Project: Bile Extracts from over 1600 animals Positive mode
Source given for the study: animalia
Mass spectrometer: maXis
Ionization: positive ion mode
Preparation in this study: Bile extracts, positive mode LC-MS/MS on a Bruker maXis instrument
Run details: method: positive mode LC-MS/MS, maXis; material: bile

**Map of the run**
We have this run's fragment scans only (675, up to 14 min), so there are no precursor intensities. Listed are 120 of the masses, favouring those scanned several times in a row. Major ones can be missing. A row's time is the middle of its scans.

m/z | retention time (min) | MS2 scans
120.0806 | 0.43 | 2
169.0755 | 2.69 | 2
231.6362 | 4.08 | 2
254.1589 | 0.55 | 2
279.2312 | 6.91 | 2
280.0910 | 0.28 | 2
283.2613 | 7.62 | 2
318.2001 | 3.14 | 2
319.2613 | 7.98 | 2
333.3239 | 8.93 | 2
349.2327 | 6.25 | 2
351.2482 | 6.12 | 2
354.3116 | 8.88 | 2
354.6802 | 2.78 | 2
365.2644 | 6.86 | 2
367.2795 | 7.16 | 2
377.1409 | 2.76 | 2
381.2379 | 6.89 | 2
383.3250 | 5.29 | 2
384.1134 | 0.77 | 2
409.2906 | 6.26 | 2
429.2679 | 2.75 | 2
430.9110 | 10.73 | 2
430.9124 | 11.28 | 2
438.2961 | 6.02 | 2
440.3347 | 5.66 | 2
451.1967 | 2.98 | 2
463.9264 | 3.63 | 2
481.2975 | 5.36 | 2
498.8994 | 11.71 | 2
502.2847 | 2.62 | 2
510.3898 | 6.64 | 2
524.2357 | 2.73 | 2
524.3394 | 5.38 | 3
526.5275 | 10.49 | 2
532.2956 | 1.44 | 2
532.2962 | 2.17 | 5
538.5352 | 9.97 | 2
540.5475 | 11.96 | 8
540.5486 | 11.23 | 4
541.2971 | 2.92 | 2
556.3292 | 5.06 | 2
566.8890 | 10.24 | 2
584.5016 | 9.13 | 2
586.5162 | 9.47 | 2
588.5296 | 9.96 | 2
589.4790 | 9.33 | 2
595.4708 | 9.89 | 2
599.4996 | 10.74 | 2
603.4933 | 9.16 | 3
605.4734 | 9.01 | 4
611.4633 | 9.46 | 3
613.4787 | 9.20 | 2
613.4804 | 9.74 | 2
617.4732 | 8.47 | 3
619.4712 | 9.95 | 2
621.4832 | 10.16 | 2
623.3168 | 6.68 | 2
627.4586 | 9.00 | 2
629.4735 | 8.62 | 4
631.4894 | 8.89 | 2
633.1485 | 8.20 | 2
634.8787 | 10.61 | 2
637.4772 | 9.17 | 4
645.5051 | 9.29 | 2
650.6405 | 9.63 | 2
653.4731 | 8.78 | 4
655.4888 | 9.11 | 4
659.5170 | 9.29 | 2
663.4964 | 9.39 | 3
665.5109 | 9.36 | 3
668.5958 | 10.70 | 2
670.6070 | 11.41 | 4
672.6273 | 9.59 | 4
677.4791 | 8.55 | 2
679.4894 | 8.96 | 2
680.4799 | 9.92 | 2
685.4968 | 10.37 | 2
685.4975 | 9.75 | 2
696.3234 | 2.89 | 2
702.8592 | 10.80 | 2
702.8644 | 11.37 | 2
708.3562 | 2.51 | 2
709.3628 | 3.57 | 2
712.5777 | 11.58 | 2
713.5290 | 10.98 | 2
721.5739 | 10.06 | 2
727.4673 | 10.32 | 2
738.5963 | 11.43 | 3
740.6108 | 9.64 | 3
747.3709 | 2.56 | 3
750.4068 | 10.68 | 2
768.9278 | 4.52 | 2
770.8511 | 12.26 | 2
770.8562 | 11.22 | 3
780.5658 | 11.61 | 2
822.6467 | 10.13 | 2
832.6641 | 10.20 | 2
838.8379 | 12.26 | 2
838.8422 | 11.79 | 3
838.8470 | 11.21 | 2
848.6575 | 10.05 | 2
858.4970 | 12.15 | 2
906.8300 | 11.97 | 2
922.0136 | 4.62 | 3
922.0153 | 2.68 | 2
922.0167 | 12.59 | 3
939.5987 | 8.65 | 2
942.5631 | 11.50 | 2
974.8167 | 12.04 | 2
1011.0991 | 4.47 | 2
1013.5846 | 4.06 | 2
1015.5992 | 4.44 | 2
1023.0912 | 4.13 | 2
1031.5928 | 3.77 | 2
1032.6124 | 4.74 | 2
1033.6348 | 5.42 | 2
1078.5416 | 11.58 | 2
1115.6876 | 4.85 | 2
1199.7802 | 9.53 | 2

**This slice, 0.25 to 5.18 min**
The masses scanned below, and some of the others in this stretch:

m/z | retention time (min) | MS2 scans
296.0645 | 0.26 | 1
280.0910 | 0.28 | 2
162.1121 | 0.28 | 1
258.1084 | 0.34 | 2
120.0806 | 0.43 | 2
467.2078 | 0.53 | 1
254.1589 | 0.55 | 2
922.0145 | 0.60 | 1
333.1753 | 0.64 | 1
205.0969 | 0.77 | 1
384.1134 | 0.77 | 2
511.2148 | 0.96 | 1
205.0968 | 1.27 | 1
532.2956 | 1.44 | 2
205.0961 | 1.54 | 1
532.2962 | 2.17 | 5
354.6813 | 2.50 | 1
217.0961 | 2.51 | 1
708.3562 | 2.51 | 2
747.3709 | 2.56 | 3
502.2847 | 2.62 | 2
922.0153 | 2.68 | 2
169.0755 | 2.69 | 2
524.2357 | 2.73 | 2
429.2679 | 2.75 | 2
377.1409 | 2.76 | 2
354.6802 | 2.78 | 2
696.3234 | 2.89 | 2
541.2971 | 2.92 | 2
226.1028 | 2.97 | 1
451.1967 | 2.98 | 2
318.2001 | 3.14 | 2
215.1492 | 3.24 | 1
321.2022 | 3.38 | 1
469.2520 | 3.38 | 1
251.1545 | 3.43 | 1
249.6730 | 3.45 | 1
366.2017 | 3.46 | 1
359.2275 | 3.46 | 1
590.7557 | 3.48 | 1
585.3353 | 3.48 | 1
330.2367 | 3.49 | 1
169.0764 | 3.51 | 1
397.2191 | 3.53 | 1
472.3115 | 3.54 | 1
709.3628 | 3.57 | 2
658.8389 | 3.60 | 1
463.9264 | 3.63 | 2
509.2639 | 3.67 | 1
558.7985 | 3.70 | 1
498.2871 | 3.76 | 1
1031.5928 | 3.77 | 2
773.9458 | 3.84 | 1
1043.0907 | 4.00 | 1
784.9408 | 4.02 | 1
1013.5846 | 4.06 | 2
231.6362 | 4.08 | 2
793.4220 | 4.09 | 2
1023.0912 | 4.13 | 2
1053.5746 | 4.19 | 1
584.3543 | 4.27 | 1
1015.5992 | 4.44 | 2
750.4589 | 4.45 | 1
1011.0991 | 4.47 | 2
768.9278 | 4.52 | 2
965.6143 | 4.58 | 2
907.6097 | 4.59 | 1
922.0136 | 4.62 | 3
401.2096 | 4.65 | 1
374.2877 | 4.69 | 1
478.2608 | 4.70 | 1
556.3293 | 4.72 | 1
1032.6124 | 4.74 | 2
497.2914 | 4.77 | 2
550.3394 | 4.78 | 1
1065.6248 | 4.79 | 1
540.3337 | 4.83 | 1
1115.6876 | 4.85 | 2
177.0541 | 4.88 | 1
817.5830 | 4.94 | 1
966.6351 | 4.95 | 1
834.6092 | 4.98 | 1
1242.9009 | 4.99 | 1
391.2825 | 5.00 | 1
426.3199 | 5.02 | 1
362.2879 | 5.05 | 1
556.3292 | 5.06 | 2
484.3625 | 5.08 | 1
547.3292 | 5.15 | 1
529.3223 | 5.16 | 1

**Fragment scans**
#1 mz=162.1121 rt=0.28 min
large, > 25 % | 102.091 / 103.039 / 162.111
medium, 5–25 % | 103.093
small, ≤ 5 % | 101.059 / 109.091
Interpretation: Ion formula C7H16NO3+; adduct and structure open. Estimated probability 1.00. Class: Organonitrogen compounds.
Fragment ions:
m/z 101.059 C5H9O2+ loss of C2H7NO
m/z 102.091 C5H12NO+ loss of C2H4O2
m/z 103.039 C4H7O3+ loss of C3H9N
m/z 162.111 C7H16NO3+ precursor

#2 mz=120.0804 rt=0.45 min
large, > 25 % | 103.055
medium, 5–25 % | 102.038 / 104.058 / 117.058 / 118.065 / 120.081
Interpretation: Ion formula C8H10N+; adduct and structure open. Estimated probability 0.92.
Fragment ions:
m/z 103.055 C8H7+ loss of NH3
m/z 120.081 C8H10N+ precursor

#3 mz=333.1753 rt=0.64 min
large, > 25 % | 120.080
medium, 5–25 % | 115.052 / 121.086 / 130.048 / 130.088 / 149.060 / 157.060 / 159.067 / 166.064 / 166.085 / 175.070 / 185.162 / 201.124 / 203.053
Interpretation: Tentative composition C13H25N4O6+. This spectrum alone may not be enough to confirm it. Estimated probability 0.56.
Fragment ions:
m/z 115.052 C9H7+
m/z 120.080 C8H10N+
m/z 149.060 C9H9O2+
m/z 157.060 C6H9N2O3+
m/z 159.067 C8H7N4+
m/z 166.064 C12H8N+
m/z 166.085 C9H12NO2+
m/z 175.070 C6H11N2O4+
m/z 201.124 C9H17N2O3+

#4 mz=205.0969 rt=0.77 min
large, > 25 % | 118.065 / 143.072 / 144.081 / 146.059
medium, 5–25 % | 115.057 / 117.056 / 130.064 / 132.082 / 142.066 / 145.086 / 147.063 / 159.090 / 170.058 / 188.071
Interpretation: C11H12N2O2, seen as [M+H]+. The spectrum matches Tryptophan, NC(Cc1c[nH]c2ccccc12)C(=O)O (MSI level 2). Isomers are not excluded. (Indoles and derivatives).
Fragment ions:
m/z 118.065 C8H8N+ (*c1c[nH]c2ccccc12)
m/z 130.064 C9H8N+ indolylmethyl (quinolinium)
m/z 132.082 C9H10N+ (*Cc1c[nH]c2ccccc12)
m/z 142.066 C10H8N+ loss of CH5NO2
m/z 144.081 C10H10N+ loss of CH3NO2
m/z 146.059 C9H8NO+ loss of C2H5NO
m/z 159.090 C10H11N2+ tryptophan immonium
m/z 170.058 C11H8NO+ loss of H2O + NH3
m/z 188.071 C11H10NO2+ loss of NH3

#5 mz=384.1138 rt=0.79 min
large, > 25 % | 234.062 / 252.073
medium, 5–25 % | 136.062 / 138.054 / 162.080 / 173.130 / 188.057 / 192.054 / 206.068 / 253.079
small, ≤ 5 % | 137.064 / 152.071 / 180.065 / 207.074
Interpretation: Formula C14H17N5O8, ion [M+H]+. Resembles S-N6-succinyladenosine (O=C(O)CC(Nc1ncnc2c1ncn2C1OC(CO)C(O)C1O)C(=O)O) but not peak for peak; possibly an isomer. Compound class: Nucleosides, nucleotides, and analogues > Purine nucleosides.
Fragment ions:
m/z 136.062 C5H6N5+
m/z 252.073 C9H10N5O4+

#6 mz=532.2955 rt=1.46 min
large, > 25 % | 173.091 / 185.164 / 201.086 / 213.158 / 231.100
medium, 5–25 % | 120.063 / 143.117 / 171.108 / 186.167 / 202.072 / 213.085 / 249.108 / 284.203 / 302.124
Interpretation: C23H42N5O9+; most likely C23H41N5O9 as [M+H]+. No structure assigned. Estimated probability 0.92. Class: Carboxylic acids and derivatives.
Fragment ions:
m/z 143.117 C7H15N2O+
m/z 185.164 C10H21N2O+
m/z 201.086 C8H13N2O4+
m/z 249.108 C9H17N2O6+
m/z 284.203 C19H26NO+
m/z 302.124 C13H20NO7+

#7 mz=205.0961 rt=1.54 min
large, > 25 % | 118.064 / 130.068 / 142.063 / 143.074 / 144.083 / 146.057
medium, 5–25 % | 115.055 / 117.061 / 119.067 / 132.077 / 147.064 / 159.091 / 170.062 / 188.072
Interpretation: Level 2: Tryptophan | C11H12N2O2 | [M+H]+ | NC(Cc1c[nH]c2ccccc12)C(=O)O. (Organoheterocyclic compounds / Indoles and derivatives).
Fragment ions:
m/z 115.055 C9H7+ loss of C2H6N2O2
m/z 118.064 C8H8N+ (*c1c[nH]c2ccccc12)
m/z 142.063 C10H8N+ loss of CH5NO2
m/z 159.091 C10H11N2+ tryptophan immonium
m/z 188.072 C11H10NO2+ loss of NH3

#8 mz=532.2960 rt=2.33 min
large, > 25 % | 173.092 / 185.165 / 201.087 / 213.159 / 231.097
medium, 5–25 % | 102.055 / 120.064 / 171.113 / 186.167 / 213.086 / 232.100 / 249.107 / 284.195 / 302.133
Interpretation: C23H42N5O9+; most likely C23H41N5O9 as [M+H]+. No structure assigned. Estimated probability 0.96. Class: Carboxylic acids and derivatives.
Fragment ions:
m/z 102.055 C4H8NO2+
m/z 171.113 C8H15N2O2+
m/z 173.092 C7H13N2O3+
m/z 185.165 C10H21N2O+
m/z 201.087 C8H13N2O4+
m/z 213.086 C9H13N2O4+
m/z 213.159 C11H21N2O2+
m/z 231.097 C9H15N2O5+
m/z 249.107 C9H17N2O6+

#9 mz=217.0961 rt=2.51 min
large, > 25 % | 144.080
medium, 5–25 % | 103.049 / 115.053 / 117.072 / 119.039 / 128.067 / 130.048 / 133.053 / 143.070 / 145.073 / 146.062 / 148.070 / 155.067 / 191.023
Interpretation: C12H13N2O2+; most likely C12H12N2O2 as [M+H]+. No structure assigned. Estimated probability 0.86.
Fragment ions:
m/z 103.049 C3H7N2O2+
m/z 115.053 C9H7+
m/z 144.080 C10H10N+ loss of C2H3NO2
m/z 146.062 C9H8NO+ loss of C3H5NO

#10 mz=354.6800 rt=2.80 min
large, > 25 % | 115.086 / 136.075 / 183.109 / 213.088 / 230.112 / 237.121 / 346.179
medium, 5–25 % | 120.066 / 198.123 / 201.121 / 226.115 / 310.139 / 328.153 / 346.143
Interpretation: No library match. Formula: undetermined. Small ions: 115.086 C5H11N2O+.

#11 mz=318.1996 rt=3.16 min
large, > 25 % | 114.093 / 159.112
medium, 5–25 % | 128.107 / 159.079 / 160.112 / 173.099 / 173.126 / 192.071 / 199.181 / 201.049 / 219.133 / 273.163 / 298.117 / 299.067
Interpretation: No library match. Formula: undetermined. Small ions: 160.112 C11H14N+, 114.093 C6H12NO+.

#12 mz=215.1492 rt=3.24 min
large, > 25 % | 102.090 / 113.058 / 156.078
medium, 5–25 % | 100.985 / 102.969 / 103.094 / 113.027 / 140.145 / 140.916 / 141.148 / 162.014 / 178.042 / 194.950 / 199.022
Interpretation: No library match. Formula: undetermined. Losses from the precursor: C3H9N to 156.078.

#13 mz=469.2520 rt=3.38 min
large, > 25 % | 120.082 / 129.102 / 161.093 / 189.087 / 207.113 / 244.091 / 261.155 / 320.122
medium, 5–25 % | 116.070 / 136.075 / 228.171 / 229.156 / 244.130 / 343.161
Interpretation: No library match. Ranked ion formulas (unconfirmed): C23H37N2O8+, score 0.09. Small ions: 116.070 C5H10NO2+.

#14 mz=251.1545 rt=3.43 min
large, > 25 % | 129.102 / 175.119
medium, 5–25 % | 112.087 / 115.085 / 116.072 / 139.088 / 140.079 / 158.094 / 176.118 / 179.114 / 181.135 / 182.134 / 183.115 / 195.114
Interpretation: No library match. Formula: undetermined. Small ions: 116.072 C5H10NO2+, 115.085 C5H11N2O+.

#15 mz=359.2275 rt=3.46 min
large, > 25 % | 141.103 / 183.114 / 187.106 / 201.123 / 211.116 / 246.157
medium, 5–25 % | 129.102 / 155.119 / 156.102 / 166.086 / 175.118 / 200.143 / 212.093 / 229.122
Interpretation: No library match. Ranked ion formulas (unconfirmed): C16H31N4O5+, score 0.09.

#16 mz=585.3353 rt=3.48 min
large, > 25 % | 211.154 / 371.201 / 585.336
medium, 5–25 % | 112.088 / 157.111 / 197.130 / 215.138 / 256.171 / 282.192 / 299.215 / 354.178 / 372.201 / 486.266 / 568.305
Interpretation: C25H45N8O8+; most likely C25H44N8O8 as [M+H]+. No structure assigned. Estimated probability 0.96. Class: Polypeptides.
Fragment ions:
m/z 112.088 C5H10N3+
m/z 197.130 C10H17N2O2+
m/z 299.215 C8H27N8O4+
m/z 354.178 C15H24N5O5+
m/z 486.266 C20H36N7O7+ loss of C5H9NO
m/z 568.305 C25H42N7O8+ loss of NH3
m/z 585.336 C25H45N8O8+ precursor
Possible structures for C25H44N8O8 [M+H]+ (probability):
CC(C)C(NC(=O)C1CCCN1C(=O)C(CC(=O)O)NC(=O)C(NC(=O)C(N)CCCNC(=N)N)C(C)C)C(=O)O (in silico) 0.17
something else 0.83

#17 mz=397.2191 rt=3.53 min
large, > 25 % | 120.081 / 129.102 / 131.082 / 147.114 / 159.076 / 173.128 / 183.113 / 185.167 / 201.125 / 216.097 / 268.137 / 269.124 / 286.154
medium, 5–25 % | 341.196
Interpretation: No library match. Formula: undetermined. Small ions: 120.081 C8H10N+.

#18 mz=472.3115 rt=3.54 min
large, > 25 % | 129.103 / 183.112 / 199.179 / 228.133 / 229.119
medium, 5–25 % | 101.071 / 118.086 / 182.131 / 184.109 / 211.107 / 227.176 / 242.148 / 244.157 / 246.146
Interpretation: Tentative composition C22H42N5O6+. Estimated probability 0.51.
Fragment ions:
m/z 101.071 C4H9N2O+
m/z 118.086 C5H12NO2+
m/z 129.103 C6H13N2O+
m/z 183.112 C9H15N2O2+
m/z 184.109 C8H14N3O2+
m/z 199.179 C11H23N2O+
m/z 211.107 C10H15N2O3+
m/z 227.176 C12H23N2O2+
m/z 228.133 C10H18N3O3+
m/z 229.119 C10H17N2O4+
m/z 246.146 C10H20N3O4+

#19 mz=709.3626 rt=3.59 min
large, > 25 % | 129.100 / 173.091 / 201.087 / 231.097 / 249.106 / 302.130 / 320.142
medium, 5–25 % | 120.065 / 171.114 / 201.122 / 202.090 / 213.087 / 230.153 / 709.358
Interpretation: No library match. Formula: undetermined. Small ions: 120.065 C4H10NO3+.

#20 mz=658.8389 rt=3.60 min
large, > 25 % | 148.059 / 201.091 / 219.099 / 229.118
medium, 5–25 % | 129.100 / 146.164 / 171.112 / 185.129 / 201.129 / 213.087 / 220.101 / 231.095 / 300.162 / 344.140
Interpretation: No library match. Formula: undetermined. Small ions: 146.164 C7H20N3+.

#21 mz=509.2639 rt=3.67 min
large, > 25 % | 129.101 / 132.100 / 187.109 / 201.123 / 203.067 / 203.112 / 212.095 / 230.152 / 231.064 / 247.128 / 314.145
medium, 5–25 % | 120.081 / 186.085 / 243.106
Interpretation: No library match. Formula: undetermined.

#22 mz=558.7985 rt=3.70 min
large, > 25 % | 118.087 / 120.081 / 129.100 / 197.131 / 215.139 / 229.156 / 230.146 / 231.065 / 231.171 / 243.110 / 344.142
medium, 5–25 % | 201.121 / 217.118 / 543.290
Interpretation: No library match. Formula: undetermined. Small ions: 120.081 C8H10N+, 118.087 C5H12NO2+.

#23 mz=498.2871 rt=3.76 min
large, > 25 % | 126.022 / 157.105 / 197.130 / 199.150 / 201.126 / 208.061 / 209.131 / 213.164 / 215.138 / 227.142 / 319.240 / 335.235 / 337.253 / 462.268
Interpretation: Ion formula C26H44NO6S+; adduct and structure open. Estimated probability 1.00. Class: Steroids and steroid derivatives.
Fragment ions:
m/z 126.022 C2H8NO3S+
m/z 157.105 C9H17S+
m/z 201.126 C14H17O+
m/z 209.131 C16H17+
m/z 213.164 C16H21+
m/z 227.142 C16H19O+
m/z 319.240 C24H31+
m/z 335.235 C24H31O+
m/z 462.268 C26H40NO4S+ loss of 2 H2O

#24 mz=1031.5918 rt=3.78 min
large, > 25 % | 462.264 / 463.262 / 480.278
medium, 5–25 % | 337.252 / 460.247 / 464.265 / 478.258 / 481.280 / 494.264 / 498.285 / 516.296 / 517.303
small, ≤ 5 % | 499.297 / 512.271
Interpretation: Ion formula C52H91N2O14S2+; adduct and structure open. Estimated probability 1.00. Class: Steroids and steroid derivatives.

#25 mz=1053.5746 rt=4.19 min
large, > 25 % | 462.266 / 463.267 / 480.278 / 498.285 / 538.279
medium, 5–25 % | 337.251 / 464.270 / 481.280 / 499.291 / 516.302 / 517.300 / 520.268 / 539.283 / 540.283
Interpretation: Ion formula C52H90N2NaO14S2+; adduct and structure open. Estimated probability 1.00. Class: Steroids and steroid derivatives.

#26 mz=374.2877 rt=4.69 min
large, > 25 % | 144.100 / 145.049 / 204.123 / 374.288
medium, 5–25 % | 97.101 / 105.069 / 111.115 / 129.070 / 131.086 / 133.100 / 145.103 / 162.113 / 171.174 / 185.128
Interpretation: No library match. Formula: undetermined. Small ions: 131.086 C10H11+, 97.101 C7H13+.

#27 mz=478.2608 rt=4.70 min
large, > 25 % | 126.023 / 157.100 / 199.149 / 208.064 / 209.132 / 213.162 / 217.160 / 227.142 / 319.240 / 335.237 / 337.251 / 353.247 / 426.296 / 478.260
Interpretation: Ion formula C26H40NO5S+; adduct and structure open. Estimated probability 0.96. Class: Steroids and steroid derivatives.
Fragment ions:
m/z 126.023 C2H8NO3S+
m/z 157.100 C12H13+
m/z 208.064 C7H14NO4S+
m/z 209.132 C16H17+
m/z 213.162 C16H21+
m/z 227.142 C16H19O+
m/z 319.240 C24H31+
m/z 337.251 C24H33O+
m/z 478.260 C26H40NO5S+ precursor

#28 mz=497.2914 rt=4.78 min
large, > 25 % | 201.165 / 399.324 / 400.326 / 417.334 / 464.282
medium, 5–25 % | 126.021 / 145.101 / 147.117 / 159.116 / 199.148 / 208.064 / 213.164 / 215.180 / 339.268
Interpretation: 5b-Cyprinol sulfate, CC(CCCC(CO)COS(=O)(=O)O)C1CCC2C3C(O)CC4CC(O)CCC4(C)C3CC(O)C12C or a close isomer (C27H48O8S, [M+H-2H2O]+). Estimated probability 0.95. Class: Steroids and steroid derivatives.
Fragment ions:
m/z 145.101 C11H13+
m/z 147.117 C11H15+
m/z 159.116 C12H15+
m/z 199.148 C15H19+
m/z 201.165 C15H21+
m/z 213.164 C16H21+
m/z 215.180 C16H23+
m/z 399.324 C27H43O2+ loss of H2O4S
m/z 417.334 C27H45O3+ loss of SO3
Possible structures for C27H48O8S [M+H-2H2O]+ (probability):
5b-Cyprinol sulfate, CC(CCCC(CO)COS(=O)(=O)O)C1CCC2C3C(O)CC4CC(O)CCC4(C)C3CC(O)C12C 0.29
something else 0.71

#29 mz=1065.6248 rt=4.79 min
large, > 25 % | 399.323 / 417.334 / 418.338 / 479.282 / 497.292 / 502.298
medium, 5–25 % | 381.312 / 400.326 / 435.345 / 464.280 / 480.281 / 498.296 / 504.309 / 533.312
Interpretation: Elutes with scan 28, and the two masses fit one molecule, C27H48O8S, as [M+H-2H2O]+ there and [2M+H]+ here. So this ion is probably C54H97O16S2+.
Fragment ions:
m/z 381.312 C27H41O+
m/z 399.323 C27H43O2+
m/z 417.334 C27H45O3+
m/z 435.345 C27H47O4+
Possible structures for C27H48O8S [2M+H]+ (probability):
5b-Cyprinol sulfate, CC(CCCC(CO)COS(=O)(=O)O)C1CCC2C3C(O)CC4CC(O)CCC4(C)C3CC(O)C12C 0.24
CC(CCCC(CO)COS(=O)(=O)O)C1CCC2C3C(O)CC4CC(O)CCC4(C)C3C(O)CC12C 0.07
CC(CCCC(C)(O)COS(=O)(=O)O)C1CCC2C3C(O)CC4CC(O)CCC4(C)C3CC(O)C12C 0.03
something else 0.66

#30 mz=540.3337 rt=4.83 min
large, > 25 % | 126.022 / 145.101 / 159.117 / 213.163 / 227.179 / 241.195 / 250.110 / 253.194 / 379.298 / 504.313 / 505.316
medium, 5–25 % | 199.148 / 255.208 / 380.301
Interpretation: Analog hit: Taurocholic acid | CC(CCC(=O)NCCS(=O)(=O)O)C1CCC2C3C(O)CC4CC(O)CCC4(C)C3CC(O)C12C | [M+H-H2O]+ | delta +42.0470 | +C3H6. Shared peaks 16, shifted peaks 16. That gives C29H50NO6S+. Treat the relationship as a lead only.
Fragment ions:
m/z 126.022 C2H8NO3S+
m/z 145.101 C11H13+
m/z 159.117 C12H15+
m/z 199.148 C15H19+
m/z 213.163 C16H21+
m/z 227.179 C17H23+
m/z 241.195 C18H25+
m/z 250.110 C10H20NO4S+
m/z 253.194 C19H25+
m/z 255.208 C19H27+
m/z 379.298 C27H39O+
m/z 504.313 C29H46NO4S+ loss of 2 H2O

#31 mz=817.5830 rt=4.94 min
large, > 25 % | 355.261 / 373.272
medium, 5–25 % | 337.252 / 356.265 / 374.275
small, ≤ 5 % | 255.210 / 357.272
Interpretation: Ion formula C48H81O10+; adduct and structure open. Estimated probability 1.00. Class: Steroids and steroid derivatives.
Fragment ions:
m/z 255.210 C19H27+
m/z 337.252 C24H33O+
m/z 355.261 C24H35O2+
m/z 373.272 C24H37O3+

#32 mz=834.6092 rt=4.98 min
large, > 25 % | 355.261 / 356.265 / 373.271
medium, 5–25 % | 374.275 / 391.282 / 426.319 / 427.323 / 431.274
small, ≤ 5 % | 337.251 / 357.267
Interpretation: Ion formula C48H84NO10+; adduct and structure open. Estimated probability 0.97. Class: Steroids and steroid derivatives.
Fragment ions:
m/z 355.261 C24H35O2+
m/z 373.271 C24H37O3+
m/z 391.282 C24H39O4+

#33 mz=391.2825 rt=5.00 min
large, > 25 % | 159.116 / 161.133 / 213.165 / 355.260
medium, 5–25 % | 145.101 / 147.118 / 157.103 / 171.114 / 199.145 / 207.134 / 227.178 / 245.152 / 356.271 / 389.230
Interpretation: C24H40O5, seen as [M+H-H2O]+. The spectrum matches cholic acid, CC(CCC(=O)O)C1CCC2C3C(O)CC4CC(O)CCC4(C)C3CC(O)C12C (MSI level 2). The isomer Cygnocholic acid (CC(CCC(=O)O)C1CC(O)C2C3C(O)CC4CC(O)CCC4(C)C3CCC12C) fits about as well. (Lipids and lipid-like molecules / Steroids and steroid derivatives).
Fragment ions:
m/z 145.101 C11H13+
m/z 147.118 C11H15+
m/z 159.116 C12H15+
m/z 161.133 C12H17+
m/z 213.165 C16H21+
m/z 227.178 C17H23+
m/z 245.152 C16H21O2+
m/z 355.260 C24H35O2+ loss of 2 H2O

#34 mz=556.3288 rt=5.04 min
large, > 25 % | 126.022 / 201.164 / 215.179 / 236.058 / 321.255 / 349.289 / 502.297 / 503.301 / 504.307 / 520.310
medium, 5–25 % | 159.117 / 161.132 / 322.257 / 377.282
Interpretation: Ion formula C29H50NO7S+; adduct and structure open. Estimated probability 1.00. Class: Steroids and steroid derivatives.
Fragment ions:
m/z 126.022 C2H8NO3S+
m/z 159.117 C12H15+
m/z 161.132 C12H17+
m/z 201.164 C15H21+
m/z 215.179 C16H23+
m/z 236.058 C8H14NO5S+
m/z 377.282 C27H37O+
m/z 502.297 C29H44NO4S+ loss of 3 H2O
m/z 520.310 C29H46NO5S+ loss of 2 H2O

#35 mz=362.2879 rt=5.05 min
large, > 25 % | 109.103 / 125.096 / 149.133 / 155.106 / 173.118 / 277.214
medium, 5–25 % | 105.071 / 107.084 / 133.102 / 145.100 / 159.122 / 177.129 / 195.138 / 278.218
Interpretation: C19H40NO5+ fits the precursor's mass; [M+NH4]+ of C19H36O5. Structure not assigned.
Fragment ions:
m/z 105.071 C8H9+
m/z 107.084 C8H11+
m/z 109.103 C8H13+
m/z 125.096 C8H13O+
m/z 133.102 C10H13+
m/z 145.100 C11H13+
m/z 149.133 C11H17+
m/z 155.106 C9H15O2+
m/z 173.118 C9H17O3+
m/z 195.138 C12H19O2+
m/z 277.214 C18H29O2+

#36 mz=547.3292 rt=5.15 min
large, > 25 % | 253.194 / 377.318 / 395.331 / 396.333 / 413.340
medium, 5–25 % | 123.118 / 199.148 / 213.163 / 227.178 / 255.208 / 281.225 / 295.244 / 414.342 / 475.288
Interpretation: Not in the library, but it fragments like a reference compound (CC(CCCC(C)(O)COS(=O)(=O)O)C1CCC2C3C(O)CC4CC(O)CCC4(C)C3CC(O)C12C) offset by +14.0157 = +CH2. 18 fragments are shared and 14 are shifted. Ion C28H51O8S+, neutral C28H50O8S. Likely change: one more CH2 (methylated form or homolog). Treat the relationship as a lead only.
Fragment ions:
m/z 123.118 C9H15+
m/z 199.148 C15H19+
m/z 213.163 C16H21+
m/z 227.178 C17H23+
m/z 253.194 C19H25+
m/z 255.208 C19H27+
m/z 281.225 C21H29+
m/z 395.331 C25H47OS+
m/z 413.340 C25H49O2S+
m/z 475.288 C28H43O4S+

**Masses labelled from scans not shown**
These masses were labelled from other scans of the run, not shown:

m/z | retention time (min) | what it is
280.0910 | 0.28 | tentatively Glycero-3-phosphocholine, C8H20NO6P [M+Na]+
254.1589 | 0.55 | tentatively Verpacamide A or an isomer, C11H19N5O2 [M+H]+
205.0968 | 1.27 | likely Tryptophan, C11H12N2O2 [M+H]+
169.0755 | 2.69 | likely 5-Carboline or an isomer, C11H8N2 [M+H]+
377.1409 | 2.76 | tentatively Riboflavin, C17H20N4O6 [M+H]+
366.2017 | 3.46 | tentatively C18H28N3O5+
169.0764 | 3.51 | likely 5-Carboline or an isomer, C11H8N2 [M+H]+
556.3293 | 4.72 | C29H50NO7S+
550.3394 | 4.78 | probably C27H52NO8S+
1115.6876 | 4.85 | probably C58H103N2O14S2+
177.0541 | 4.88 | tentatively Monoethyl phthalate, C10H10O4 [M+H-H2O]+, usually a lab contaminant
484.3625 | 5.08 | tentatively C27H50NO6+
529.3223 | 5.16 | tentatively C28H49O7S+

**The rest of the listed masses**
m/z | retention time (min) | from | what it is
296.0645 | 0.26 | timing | probably [M+K]+ of the molecule that gives 280.0910 (tentatively Glycero-3-phosphocholine)
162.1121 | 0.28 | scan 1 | C7H16NO3+
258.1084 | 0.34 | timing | probably [M+H]+ of the molecule that gives 280.0910 (tentatively Glycero-3-phosphocholine)
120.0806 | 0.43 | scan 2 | C8H10N+
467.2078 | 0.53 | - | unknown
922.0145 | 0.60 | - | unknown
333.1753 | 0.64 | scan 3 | tentatively C13H25N4O6+
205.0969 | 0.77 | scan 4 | putatively Tryptophan, C11H12N2O2 [M+H]+
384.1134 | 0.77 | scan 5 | tentatively S-N6-succinyladenosine or an isomer, C14H17N5O8 [M+H]+
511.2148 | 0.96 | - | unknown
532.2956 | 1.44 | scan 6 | probably C23H41N5O9 [M+H]+
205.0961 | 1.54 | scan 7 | putatively Tryptophan, C11H12N2O2 [M+H]+
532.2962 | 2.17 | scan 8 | probably C23H41N5O9 [M+H]+
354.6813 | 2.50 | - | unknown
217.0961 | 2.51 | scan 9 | probably C12H12N2O2 [M+H]+
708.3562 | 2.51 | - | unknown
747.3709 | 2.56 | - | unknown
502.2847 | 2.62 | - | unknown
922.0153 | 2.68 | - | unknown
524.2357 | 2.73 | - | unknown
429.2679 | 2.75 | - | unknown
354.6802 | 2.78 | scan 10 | unknown
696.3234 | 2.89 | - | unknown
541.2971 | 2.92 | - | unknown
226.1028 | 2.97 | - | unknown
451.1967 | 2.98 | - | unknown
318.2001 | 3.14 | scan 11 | unknown
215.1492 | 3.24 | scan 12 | unknown
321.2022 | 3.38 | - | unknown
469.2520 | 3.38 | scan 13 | unknown
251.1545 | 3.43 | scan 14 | unknown
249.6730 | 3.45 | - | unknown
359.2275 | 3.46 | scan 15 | unknown
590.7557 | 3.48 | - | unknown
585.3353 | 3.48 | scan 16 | probably C25H44N8O8 [M+H]+
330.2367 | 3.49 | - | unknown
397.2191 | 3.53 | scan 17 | unknown
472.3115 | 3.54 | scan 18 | tentatively C22H42N5O6+
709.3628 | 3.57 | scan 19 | unknown
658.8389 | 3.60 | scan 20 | unknown
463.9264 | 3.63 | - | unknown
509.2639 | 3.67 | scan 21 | unknown
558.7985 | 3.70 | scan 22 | unknown
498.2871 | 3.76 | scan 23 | C26H44NO6S+
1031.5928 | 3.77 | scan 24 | C52H91N2O14S2+
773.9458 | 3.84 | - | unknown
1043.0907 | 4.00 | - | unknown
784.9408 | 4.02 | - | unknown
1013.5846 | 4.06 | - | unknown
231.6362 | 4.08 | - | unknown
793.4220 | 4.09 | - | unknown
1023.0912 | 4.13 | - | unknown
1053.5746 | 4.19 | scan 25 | C52H90N2NaO14S2+
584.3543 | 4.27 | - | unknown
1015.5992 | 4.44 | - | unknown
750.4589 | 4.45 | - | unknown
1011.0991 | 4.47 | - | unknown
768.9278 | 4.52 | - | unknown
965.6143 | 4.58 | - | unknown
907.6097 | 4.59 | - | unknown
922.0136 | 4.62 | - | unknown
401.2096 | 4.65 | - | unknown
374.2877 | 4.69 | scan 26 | unknown
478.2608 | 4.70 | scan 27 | C26H40NO5S+
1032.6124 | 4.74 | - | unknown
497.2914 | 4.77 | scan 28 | 5b-Cyprinol sulfate or an isomer, C27H48O8S [M+H-2H2O]+
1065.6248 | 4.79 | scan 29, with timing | probably [2M+H]+ of the molecule that gives 497.2914 (5b-Cyprinol sulfate or an isomer)
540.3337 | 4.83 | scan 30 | C29H50NO6S+
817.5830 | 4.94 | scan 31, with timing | probably [2M+H]+ of the molecule that gives 391.2825 (putatively cholic acid or an isomer)
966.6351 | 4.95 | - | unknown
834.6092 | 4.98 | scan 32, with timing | probably [2M+NH4]+ of the molecule that gives 391.2825 (putatively cholic acid or an isomer)
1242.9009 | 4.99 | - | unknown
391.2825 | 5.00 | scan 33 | putatively cholic acid or an isomer, C24H40O5 [M+H-H2O]+
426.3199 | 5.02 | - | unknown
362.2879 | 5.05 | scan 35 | probably C19H36O5 [M+NH4]+
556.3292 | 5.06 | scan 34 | C29H50NO7S+
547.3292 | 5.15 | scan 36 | C28H51O8S+

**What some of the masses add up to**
- At 0.28 min, 3 masses probably come from one molecule, tentatively Glycero-3-phosphocholine (C8H20NO6P): 280.0910 [M+Na]+, 258.1084 [M+H]+ and 296.0645 [M+K]+.
- At 4.77 min, 2 masses probably come from one molecule, 5b-Cyprinol sulfate or an isomer (C27H48O8S): 497.2914 [M+H-2H2O]+ and 1065.6248 [2M+H]+.
- At 5.00 min, 3 masses probably come from one molecule, putatively cholic acid or an isomer (C24H40O5): 391.2825 [M+H-H2O]+, 817.5830 [2M+H]+ and 834.6092 [2M+NH4]+.